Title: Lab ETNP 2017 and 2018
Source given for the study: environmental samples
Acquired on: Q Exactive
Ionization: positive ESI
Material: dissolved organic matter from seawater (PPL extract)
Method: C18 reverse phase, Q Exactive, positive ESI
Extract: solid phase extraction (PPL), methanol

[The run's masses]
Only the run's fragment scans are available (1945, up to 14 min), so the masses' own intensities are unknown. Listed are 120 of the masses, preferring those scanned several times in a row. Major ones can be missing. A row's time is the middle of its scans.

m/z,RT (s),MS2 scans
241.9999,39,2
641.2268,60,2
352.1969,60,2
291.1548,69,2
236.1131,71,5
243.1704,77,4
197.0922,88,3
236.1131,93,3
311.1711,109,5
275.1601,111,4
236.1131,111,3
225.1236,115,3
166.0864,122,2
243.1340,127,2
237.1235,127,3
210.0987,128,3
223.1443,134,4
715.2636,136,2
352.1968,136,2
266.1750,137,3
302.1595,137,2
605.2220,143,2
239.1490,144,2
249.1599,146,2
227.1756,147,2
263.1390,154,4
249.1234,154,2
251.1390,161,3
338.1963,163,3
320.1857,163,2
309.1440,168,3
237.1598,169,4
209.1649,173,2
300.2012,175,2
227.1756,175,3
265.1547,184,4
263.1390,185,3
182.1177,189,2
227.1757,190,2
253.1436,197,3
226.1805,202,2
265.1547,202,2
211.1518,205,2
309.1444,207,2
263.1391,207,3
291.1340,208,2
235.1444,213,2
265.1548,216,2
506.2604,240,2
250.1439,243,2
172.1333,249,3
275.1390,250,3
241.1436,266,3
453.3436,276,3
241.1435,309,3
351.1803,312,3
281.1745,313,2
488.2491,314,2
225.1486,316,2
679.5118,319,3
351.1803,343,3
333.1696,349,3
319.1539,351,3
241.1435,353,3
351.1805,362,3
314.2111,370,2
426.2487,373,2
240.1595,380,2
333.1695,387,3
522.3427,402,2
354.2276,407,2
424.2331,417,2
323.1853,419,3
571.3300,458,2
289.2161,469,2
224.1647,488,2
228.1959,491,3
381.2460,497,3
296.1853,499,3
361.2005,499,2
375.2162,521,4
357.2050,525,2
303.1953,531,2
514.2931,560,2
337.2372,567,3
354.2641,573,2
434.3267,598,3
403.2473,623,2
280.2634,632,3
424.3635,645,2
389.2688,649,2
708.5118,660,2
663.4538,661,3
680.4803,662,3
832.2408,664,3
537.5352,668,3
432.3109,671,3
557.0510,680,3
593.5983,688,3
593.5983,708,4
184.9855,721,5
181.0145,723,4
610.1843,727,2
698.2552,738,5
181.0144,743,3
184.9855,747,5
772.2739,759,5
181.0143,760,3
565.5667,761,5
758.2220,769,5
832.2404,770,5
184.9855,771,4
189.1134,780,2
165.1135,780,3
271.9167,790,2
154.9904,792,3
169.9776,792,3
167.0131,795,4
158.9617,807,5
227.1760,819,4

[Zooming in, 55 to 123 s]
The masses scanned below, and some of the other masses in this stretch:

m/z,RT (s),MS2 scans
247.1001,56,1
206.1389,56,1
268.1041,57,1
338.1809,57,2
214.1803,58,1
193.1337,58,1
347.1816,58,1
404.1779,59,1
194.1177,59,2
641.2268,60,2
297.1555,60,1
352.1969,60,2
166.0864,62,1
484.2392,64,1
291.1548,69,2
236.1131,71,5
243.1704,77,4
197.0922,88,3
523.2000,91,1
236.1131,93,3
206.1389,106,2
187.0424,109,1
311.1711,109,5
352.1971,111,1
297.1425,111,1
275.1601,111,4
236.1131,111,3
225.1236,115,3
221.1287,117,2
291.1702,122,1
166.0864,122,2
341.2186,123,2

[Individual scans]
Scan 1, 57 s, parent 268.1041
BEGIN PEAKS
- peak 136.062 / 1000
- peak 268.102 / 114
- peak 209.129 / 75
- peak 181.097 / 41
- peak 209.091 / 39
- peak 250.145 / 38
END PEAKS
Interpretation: [M+H]+ of C10H13N5O4, probably Adenosine, Nc1ncnc2c1ncn2C1OC(CO)C(O)C1O.
Possible structures for C10H13N5O4 [M+H]+ (probability):
Adenosine, Nc1ncnc2c1ncn2C1OC(CO)C(O)C1O, p=0.80
other, p=0.20
Annotated peaks:
136.062 C5H6N5+ protonated adenine
181.097 C9H13N2O2+ (CHN3O2 lost)
268.102 precursor

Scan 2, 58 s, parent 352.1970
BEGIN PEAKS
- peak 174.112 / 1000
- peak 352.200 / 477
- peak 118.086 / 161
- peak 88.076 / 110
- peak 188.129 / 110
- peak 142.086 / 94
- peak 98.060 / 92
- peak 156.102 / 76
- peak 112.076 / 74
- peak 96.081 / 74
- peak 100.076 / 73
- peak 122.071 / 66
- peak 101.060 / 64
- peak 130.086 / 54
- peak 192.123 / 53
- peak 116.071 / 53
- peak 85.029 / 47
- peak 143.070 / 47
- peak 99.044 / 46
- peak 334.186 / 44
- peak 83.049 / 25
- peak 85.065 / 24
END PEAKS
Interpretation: The ion is C15H30NO8+. Likely class: Organooxygen compounds.
Annotated peaks:
85.029 C4H5O2+
88.076 C4H10NO+
96.081 C6H10N+
98.060 C5H8NO+
99.044 C5H7O2+
100.076 C5H10NO+
101.060 C5H9O2+
112.076 C6H10NO+
116.071 C5H10NO2+
118.086 C5H12NO2+
130.086 C6H12NO2+
142.086 C7H12NO2+
143.070 C7H11O3+
156.102 C8H14NO2+
174.112 C8H16NO3+
188.129 C9H18NO3+
192.123 C8H18NO4+
334.186 C15H28NO7+ (H2O lost)
352.200 precursor

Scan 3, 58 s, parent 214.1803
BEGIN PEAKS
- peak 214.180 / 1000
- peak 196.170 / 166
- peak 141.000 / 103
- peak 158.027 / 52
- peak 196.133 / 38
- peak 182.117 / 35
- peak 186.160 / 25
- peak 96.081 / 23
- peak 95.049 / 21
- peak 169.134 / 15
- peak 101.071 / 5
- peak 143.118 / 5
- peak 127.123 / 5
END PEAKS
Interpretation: The ion is C12H24NO2+.

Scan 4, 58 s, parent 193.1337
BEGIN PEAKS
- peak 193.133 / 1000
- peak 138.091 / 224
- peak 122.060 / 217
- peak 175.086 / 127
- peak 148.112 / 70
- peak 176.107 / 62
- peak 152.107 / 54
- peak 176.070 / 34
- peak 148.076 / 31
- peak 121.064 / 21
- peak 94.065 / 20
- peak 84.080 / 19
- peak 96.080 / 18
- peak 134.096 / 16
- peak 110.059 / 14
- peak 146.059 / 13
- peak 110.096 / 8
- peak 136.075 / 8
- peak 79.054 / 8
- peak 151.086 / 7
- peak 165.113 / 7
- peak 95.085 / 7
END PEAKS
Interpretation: The ion is C11H17N2O+.
Annotated peaks:
84.080 C5H10N+
94.065 C6H8N+ (C5H9NO lost)
96.080 C6H10N+ (C5H7NO lost)
110.059 C6H8NO+ (C5H9N lost)
121.064 C8H9O+ (C3H8N2 lost)
122.060 C7H8NO+ (C4H9N lost)
134.096 C9H12N+ (C2H5NO lost)
138.091 C8H12NO+ (C3H5N lost)
148.076 C9H10NO+ (C2H7N lost)
148.112 C10H14N+ (CH3NO lost)
152.107 C9H14NO+ (C2H3N lost)
176.107 C11H14NO+ (NH3 lost)
193.133 precursor

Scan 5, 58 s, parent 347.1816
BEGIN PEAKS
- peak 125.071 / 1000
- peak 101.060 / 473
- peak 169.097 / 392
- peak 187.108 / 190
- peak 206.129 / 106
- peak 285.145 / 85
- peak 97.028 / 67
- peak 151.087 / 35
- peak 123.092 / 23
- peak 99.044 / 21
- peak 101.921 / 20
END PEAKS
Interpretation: Tentative formulas, best first: C15H27N2O7+, score 0.79. Top candidate: [M+H]+ of C15H26N2O7. Under C15H27N2O7+: assigned product ions: 285.145 C13H21N2O5+, 187.108 C8H15N2O3+, 169.097 C8H13N2O2+, 125.071 C6H9N2O+, 101.060 C5H9O2+, 97.028 C5H5O2+. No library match.

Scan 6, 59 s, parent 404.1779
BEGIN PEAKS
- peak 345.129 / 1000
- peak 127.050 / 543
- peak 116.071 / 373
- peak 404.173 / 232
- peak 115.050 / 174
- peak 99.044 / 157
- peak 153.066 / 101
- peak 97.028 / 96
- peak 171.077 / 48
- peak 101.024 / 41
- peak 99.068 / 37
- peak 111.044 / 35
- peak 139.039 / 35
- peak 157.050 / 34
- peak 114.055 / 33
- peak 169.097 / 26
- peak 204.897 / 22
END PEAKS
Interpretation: Small ions: 153.066 C7H9N2O2+, 127.050 C5H7N2O2+, 116.071 C5H10NO2+, 115.050 C4H7N2O2+, 99.044 C5H7O2+, 97.028 C5H5O2+. No confident formula. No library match.

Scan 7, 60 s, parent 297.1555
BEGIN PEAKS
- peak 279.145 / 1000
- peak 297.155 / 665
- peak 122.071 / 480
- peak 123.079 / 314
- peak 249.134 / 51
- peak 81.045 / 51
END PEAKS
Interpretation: Best ion formula, uncertain: C13H21N4O4+.
Possible structures for C13H20N4O4 [M+H]+ (probability):
O=C(NC1CC(CO)C(O)C1O)C1CCn2cnnc2C1, p=0.16
other, p=0.84
Annotated peaks:
81.045 C4H5N2+
122.071 C6H8N3+
123.079 C6H9N3+•
249.134 C12H17N4O2+ (CH4O2 lost)
279.145 C13H19N4O3+ (H2O lost)
297.155 precursor

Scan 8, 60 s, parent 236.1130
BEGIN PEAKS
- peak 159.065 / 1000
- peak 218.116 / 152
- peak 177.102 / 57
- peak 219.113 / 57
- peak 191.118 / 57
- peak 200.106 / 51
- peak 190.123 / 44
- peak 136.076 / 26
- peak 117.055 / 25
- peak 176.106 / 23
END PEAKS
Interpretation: [M+NH4]+ of C9H14O6, probably triacetin, CC(=O)OCC(COC(C)=O)OC(C)=O. Likely class: Glycerolipids.
Possible structures for C9H14O6 [M+NH4]+ (probability):
triacetin, CC(=O)OCC(COC(C)=O)OC(C)=O, p=0.78
other, p=0.22
Annotated peaks:
159.065 C7H11O4+ (C2H7NO2 lost)

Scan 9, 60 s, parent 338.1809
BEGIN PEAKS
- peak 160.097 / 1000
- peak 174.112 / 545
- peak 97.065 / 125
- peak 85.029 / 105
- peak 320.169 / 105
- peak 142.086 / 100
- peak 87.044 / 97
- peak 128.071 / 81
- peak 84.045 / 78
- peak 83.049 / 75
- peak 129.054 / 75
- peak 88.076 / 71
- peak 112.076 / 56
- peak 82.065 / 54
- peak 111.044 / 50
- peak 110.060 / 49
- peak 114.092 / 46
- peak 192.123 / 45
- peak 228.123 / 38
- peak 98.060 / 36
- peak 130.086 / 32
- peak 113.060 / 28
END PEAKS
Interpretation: The ion is C14H28NO8+.
Annotated peaks:
82.065 C5H8N+
83.049 C5H7O+
84.045 C4H6NO+
85.029 C4H5O2+
87.044 C4H7O2+
88.076 C4H10NO+
97.065 C6H9O+
110.060 C6H8NO+
111.044 C6H7O2+
112.076 C6H10NO+
114.092 C6H12NO+
128.071 C6H10NO2+
129.054 C6H9O3+
142.086 C7H12NO2+
160.097 C7H14NO3+
174.112 C8H16NO3+
192.123 C8H18NO4+
320.169 C14H26NO7+ (H2O lost)

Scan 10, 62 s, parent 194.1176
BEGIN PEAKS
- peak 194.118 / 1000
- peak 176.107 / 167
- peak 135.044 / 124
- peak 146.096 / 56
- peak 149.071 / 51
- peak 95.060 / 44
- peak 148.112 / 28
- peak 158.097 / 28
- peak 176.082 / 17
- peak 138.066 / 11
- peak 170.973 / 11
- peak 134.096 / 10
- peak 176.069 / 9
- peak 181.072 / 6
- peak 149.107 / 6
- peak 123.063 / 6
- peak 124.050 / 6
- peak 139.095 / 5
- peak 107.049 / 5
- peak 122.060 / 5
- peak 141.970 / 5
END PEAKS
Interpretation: The ion is C11H16NO2+.
Annotated peaks:
134.096 C9H12N+ (C2H4O2 lost)
135.044 C8H7O2+ (C3H9N lost)
146.096 C10H12N+ (CH4O2 lost)
148.112 C10H14N+ (CH2O2 lost)
158.097 C11H12N+ (2 H2O lost)
176.107 C11H14NO+ (H2O lost)
194.118 precursor

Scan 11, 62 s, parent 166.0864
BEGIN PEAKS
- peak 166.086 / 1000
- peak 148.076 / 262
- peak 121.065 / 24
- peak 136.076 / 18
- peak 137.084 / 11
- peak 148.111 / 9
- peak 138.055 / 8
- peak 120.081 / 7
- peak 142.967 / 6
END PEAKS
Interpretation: Likely formula C9H11NO2 ([M+H]+, ion C9H12NO2+).
Annotated peaks:
121.065 C8H9O+ (CH3NO lost)
136.076 C8H10NO+ (CH2O lost)
148.076 C9H10NO+ (H2O lost)
166.086 precursor

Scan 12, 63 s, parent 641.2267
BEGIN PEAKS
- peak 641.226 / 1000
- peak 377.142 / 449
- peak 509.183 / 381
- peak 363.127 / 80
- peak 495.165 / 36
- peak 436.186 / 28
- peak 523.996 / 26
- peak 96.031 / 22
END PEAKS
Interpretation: Likely formula C24H42O18 ([M+Na]+, ion C24H42NaO18+). Likely class: Organooxygen compounds.
Annotated peaks:
377.142 C14H26NaO10+
509.183 C19H34NaO14+
641.226 precursor

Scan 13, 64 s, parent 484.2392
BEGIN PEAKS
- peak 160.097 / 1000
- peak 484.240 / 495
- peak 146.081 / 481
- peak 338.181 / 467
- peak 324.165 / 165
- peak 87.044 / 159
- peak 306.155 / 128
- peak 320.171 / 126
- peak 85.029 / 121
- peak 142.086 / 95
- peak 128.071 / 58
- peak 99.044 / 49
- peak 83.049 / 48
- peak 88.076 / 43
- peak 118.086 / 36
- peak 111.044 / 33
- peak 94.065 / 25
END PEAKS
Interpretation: Formula only (level 4): ion C20H38NO12+; adduct uncertain.
Annotated peaks:
83.049 C5H7O+
85.029 C4H5O2+
87.044 C4H7O2+
99.044 C5H7O2+
160.097 C7H14NO3+
306.155 C13H24NO7+
320.171 C14H26NO7+
324.165 C13H26NO8+
338.181 C14H28NO8+
484.240 precursor

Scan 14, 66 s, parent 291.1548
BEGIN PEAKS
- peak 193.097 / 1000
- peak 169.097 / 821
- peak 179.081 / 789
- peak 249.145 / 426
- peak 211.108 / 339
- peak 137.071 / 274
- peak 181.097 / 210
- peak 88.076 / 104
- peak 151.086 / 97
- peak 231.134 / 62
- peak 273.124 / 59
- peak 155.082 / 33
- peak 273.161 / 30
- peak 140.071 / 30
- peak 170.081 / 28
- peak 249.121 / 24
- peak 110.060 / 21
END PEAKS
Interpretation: Likely formula C12H22N2O6 ([M+H]+, ion C12H23N2O6+).
Annotated peaks:
88.076 C4H10NO+
137.071 C7H9N2O+
151.086 C8H11N2O+
169.097 C8H13N2O2+
179.081 C9H11N2O2+
181.097 C9H13N2O2+
193.097 C10H13N2O2+
211.108 C10H15N2O3+
231.134 C10H19N2O4+ (C2H4O2 lost)
249.145 C10H21N2O5+ (C2H2O lost)

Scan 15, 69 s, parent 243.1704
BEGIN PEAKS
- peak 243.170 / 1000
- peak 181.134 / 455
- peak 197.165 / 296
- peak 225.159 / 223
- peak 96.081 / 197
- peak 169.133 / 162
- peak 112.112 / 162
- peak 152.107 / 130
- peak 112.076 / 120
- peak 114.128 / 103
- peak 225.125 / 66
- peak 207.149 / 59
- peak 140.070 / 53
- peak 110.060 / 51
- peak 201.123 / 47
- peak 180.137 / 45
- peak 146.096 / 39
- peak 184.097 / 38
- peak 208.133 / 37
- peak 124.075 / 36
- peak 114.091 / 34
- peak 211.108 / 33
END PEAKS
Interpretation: The ion is C12H23N2O3+.
Annotated peaks:
96.081 C6H10N+
110.060 C6H8NO+
112.076 C6H10NO+
112.112 C7H14N+
114.091 C6H12NO+
114.128 C7H16N+
124.075 C7H10NO+
140.070 C7H10NO2+
146.096 C10H12N+
152.107 C9H14NO+ (C3H9NO2 lost)
169.133 C9H17N2O+ (C3H6O2 lost)
180.137 C11H18NO+ (CH5NO2 lost)
181.134 C10H17N2O+ (C2H6O2 lost)
184.097 C9H14NO3+ (C3H9N lost)
197.165 C11H21N2O+ (CH2O2 lost)
201.123 C9H17N2O3+ (C3H6 lost)
207.149 C12H19N2O+ (2 H2O lost)
208.133 C12H18NO2+ (H2O + NH3 lost)
225.159 C12H21N2O2+ (H2O lost)
243.170 precursor

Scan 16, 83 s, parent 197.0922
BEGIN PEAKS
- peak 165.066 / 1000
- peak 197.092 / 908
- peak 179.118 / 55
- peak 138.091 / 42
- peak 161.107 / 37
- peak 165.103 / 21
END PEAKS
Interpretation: The ion is C9H13N2O3+.
Annotated peaks:
138.091 C8H12NO+ (CHNO2 lost)
165.066 C8H9N2O2+ (CH4O lost)
197.092 precursor

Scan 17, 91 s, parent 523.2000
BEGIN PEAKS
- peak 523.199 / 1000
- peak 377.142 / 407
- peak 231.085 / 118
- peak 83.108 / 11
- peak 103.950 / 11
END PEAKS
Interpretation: Best ion formula, uncertain: C20H36NaO14+. Likely class: Organooxygen compounds.
Possible structures for C20H36O14 [M+Na]+ (probability):
Galactoarabinan, COC1C(O)COC(OCC2OC(OC3C(O)C(C)OC(CO)C3O)C(O)C(OC)C2O)C1O, p=0.09
COC1OC(CO)C(OC2OC(CO)C(O)C(O)C2OC2OC(C)C(O)C(O)C2O)C(O)C1C, p=0.08
COC1OC(CO)C(O)C(OC2OC(CO)C(O)C(O)C2OC2OC(C)C(O)C(O)C2O)C1C, p=0.04
COC1OC(CO)C(OC2OC(CO)C(O)C(O)C2O)C(OC2OC(C)C(O)C(O)C2O)C1C, p=0.04
COC1OC(CO)C(O)C(OC2OC(CO)C(O)C(O)C2C)C1OC1OC(C)C(O)C(O)C1O, p=0.04
other, p=0.71
Annotated peaks:
231.085 C8H16NaO6+
377.142 C14H26NaO10+
523.199 precursor

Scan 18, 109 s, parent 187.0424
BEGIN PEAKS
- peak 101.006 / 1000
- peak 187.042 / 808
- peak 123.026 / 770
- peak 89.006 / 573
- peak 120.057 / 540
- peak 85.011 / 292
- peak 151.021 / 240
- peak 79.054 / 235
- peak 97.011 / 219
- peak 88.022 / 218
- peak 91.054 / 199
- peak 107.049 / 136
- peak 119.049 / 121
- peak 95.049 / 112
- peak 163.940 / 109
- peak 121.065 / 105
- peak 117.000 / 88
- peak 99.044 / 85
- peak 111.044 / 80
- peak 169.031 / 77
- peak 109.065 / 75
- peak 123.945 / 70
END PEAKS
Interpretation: Best ion formula, uncertain: C8H11O3S+.
Annotated peaks:
79.054 C6H7+
85.011 C4H5S+
89.006 C3H5OS+ (C5H6O2 lost)
91.054 C7H7+ (CH4O3S lost)
95.049 C6H7O+ (C2H4O2S lost)
97.011 C5H5S+ (C3H6O3 lost)
99.044 C5H7O2+ (C3H4OS lost)
101.006 C4H5OS+ (C4H6O2 lost)
107.049 C7H7O+ (CH4O2S lost)
109.065 C7H9O+ (CH2O2S lost)
111.044 C6H7O2+ (C2H4OS lost)
117.000 C4H5O2S+ (C4H6O lost)
119.049 C8H7O+
120.057 C8H8O+•
121.065 C8H9O+ (H2O2S lost)
123.026 C7H7S+ (CH2O2 + H2O lost)
151.021 C8H7OS+ (2 H2O lost)
169.031 C8H9O2S+ (H2O lost)
187.042 precursor

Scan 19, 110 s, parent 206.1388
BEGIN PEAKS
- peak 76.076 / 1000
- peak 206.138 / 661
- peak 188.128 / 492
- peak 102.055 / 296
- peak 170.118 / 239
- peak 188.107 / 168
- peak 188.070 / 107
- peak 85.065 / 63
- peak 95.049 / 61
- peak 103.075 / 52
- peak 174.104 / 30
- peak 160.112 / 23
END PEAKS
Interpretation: C9H19NO4, [M+H]+: Dexpanthenol or an isomer (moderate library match). CC(C)(CO)C(O)C(=O)NCCCO. Belongs to Fatty Acyls.
Annotated peaks:
76.076 C3H10NO+
85.065 C5H9O+
95.049 C6H7O+
102.055 C4H8NO2+
103.075 C5H11O2+
170.118 C9H16NO2+ (2 H2O lost)
188.128 C9H18NO3+ (H2O lost)
206.138 precursor

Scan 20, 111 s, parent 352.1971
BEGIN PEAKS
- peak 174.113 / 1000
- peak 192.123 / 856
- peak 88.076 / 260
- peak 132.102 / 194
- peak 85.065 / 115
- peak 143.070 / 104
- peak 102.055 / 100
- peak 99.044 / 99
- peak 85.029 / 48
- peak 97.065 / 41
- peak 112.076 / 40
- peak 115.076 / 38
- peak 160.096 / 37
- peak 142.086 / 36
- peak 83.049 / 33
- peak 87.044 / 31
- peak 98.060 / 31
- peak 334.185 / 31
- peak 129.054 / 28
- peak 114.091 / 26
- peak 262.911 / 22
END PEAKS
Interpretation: The ion is C15H30NO8+. Likely class: Organooxygen compounds.
Annotated peaks:
85.029 C4H5O2+
85.065 C5H9O+
88.076 C4H10NO+
97.065 C6H9O+
99.044 C5H7O2+
102.055 C4H8NO2+
112.076 C6H10NO+
132.102 C6H14NO2+
143.070 C7H11O3+
174.113 C8H16NO3+
192.123 C8H18NO4+

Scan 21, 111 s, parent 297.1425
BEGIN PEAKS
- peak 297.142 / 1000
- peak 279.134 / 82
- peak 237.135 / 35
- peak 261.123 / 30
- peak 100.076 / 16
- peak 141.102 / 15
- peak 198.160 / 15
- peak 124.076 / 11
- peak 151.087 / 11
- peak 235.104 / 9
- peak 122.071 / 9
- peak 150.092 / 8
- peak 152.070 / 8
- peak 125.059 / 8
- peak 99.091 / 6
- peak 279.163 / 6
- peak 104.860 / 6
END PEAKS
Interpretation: The ion is C12H22N2NaO5+. Another ion of the same compound would help confirm this.

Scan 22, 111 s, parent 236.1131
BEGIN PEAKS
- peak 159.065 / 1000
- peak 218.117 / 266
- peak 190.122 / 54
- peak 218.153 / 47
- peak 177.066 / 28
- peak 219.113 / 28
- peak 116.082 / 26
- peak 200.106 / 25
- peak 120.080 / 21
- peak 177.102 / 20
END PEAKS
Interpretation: [M+NH4]+ of C9H14O6, probably triacetin, CC(=O)OCC(COC(C)=O)OC(C)=O.
Possible structures for C9H14O6 [M+NH4]+ (probability):
triacetin, CC(=O)OCC(COC(C)=O)OC(C)=O, p=0.80
1,1-diacetyloxypropan-2-yl acetate, CC(=O)OC(C)C(OC(C)=O)OC(C)=O, p=0.04
other, p=0.16
Annotated peaks:
159.065 C7H11O4+ (C2H7NO2 lost)

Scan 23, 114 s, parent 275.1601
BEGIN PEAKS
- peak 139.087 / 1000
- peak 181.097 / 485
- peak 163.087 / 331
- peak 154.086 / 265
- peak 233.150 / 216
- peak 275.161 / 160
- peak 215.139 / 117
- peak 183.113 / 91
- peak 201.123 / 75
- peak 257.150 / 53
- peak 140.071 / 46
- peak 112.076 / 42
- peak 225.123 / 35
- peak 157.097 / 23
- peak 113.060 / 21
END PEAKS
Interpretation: The ion is C12H23N2O5+.
Annotated peaks:
112.076 C6H10NO+
139.087 C7H11N2O+
140.071 C7H10NO2+
154.086 C8H12NO2+
163.087 C9H11N2O+
181.097 C9H13N2O2+
183.113 C9H15N2O2+ (C3H8O3 lost)
201.123 C9H17N2O3+ (C3H6O2 lost)
215.139 C10H19N2O3+ (C2H4O2 lost)
233.150 C10H21N2O4+ (C2H2O lost)
257.150 C12H21N2O4+ (H2O lost)
275.161 precursor

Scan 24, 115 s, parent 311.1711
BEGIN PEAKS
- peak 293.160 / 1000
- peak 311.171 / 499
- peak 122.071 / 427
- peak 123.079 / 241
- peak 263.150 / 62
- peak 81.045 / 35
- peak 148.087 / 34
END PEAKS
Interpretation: Precursor loses H2O to 293.160. Tentative formulas, best first: C14H23N4O4+, score 0.72. Top candidate: [M+H]+ of C14H22N4O4. Under C14H23N4O4+: fragments: 293.160 C14H21N4O3+, 263.150 C13H19N4O2+, 122.071 C6H8N3+. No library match.

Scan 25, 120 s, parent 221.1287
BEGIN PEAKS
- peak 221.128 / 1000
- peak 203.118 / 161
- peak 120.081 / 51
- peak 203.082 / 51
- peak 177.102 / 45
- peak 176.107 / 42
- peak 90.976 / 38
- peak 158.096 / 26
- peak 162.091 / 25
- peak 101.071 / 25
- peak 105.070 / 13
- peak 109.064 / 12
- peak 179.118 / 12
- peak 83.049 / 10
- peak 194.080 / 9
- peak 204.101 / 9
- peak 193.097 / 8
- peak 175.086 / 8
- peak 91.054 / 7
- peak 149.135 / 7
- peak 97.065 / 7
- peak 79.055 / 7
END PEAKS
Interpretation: The ion is C12H17N2O2+.
Annotated peaks:
79.055 C6H7+
83.049 C5H7O+
91.054 C7H7+
97.065 C6H9O+
101.071 C4H9N2O+
105.070 C8H9+
109.064 C7H9O+
120.081 C8H10N+
158.096 C11H12N+ (CH5NO2 lost)
162.091 C10H12NO+ (C2H5NO lost)
175.086 C10H11N2O+ (C2H6O lost)
176.107 C11H14NO+ (CH3NO lost)
177.102 C10H13N2O+ (C2H4O lost)
179.118 C10H15N2O+ (C2H2O lost)
193.097 C10H13N2O2+ (C2H4 lost)
203.118 C12H15N2O+ (H2O lost)
221.128 precursor

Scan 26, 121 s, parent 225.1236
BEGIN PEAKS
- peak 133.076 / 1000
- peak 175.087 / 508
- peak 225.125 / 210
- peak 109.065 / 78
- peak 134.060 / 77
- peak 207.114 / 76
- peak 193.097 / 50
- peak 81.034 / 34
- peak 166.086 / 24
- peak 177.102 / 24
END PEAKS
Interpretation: The ion is C11H17N2O3+. Likely class: Benzene and substituted derivatives.
Annotated peaks:
109.065 C7H9O+
133.076 C8H9N2+ (C3H8O3 lost)
134.060 C8H8NO+ (C3H9NO2 lost)
175.087 C10H11N2O+
193.097 C10H13N2O2+ (CH4O lost)
225.125 precursor

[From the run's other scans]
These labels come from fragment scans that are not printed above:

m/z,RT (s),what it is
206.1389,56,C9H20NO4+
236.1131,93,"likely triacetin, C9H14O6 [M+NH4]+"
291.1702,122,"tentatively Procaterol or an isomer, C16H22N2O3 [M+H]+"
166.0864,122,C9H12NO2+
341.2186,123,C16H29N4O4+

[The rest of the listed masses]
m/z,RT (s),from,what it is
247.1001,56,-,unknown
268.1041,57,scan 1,"likely Adenosine, C10H13N5O4 [M+H]+"
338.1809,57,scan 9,C14H28NO8+
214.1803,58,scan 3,probably C12H24NO2+
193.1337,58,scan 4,C11H17N2O+
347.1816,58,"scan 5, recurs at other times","unknown (perhaps background, or a peak's tail)"
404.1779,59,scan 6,unknown
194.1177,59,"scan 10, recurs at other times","C11H16NO2+ (perhaps background, or a peak's tail)"
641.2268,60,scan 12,probably C24H42O18 [M+Na]+
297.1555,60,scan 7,tentatively C13H21N4O4+
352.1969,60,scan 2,C15H30NO8+
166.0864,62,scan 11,probably C9H11NO2 [M+H]+
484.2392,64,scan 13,C20H38NO12+
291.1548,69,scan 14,probably C12H22N2O6 [M+H]+
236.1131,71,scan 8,"likely triacetin, C9H14O6 [M+NH4]+"
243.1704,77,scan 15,C12H23N2O3+
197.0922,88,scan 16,C9H13N2O3+
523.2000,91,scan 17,tentatively C20H36NaO14+
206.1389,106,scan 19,"tentatively Dexpanthenol or an isomer, C9H19NO4 [M+H]+"
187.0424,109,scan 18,tentatively C8H11O3S+
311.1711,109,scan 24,unknown
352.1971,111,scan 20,C15H30NO8+
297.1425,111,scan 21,probably C12H22N2NaO5+
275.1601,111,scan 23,C12H23N2O5+
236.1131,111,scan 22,"likely triacetin, C9H14O6 [M+NH4]+"
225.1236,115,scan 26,C11H17N2O3+
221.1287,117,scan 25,C12H17N2O2+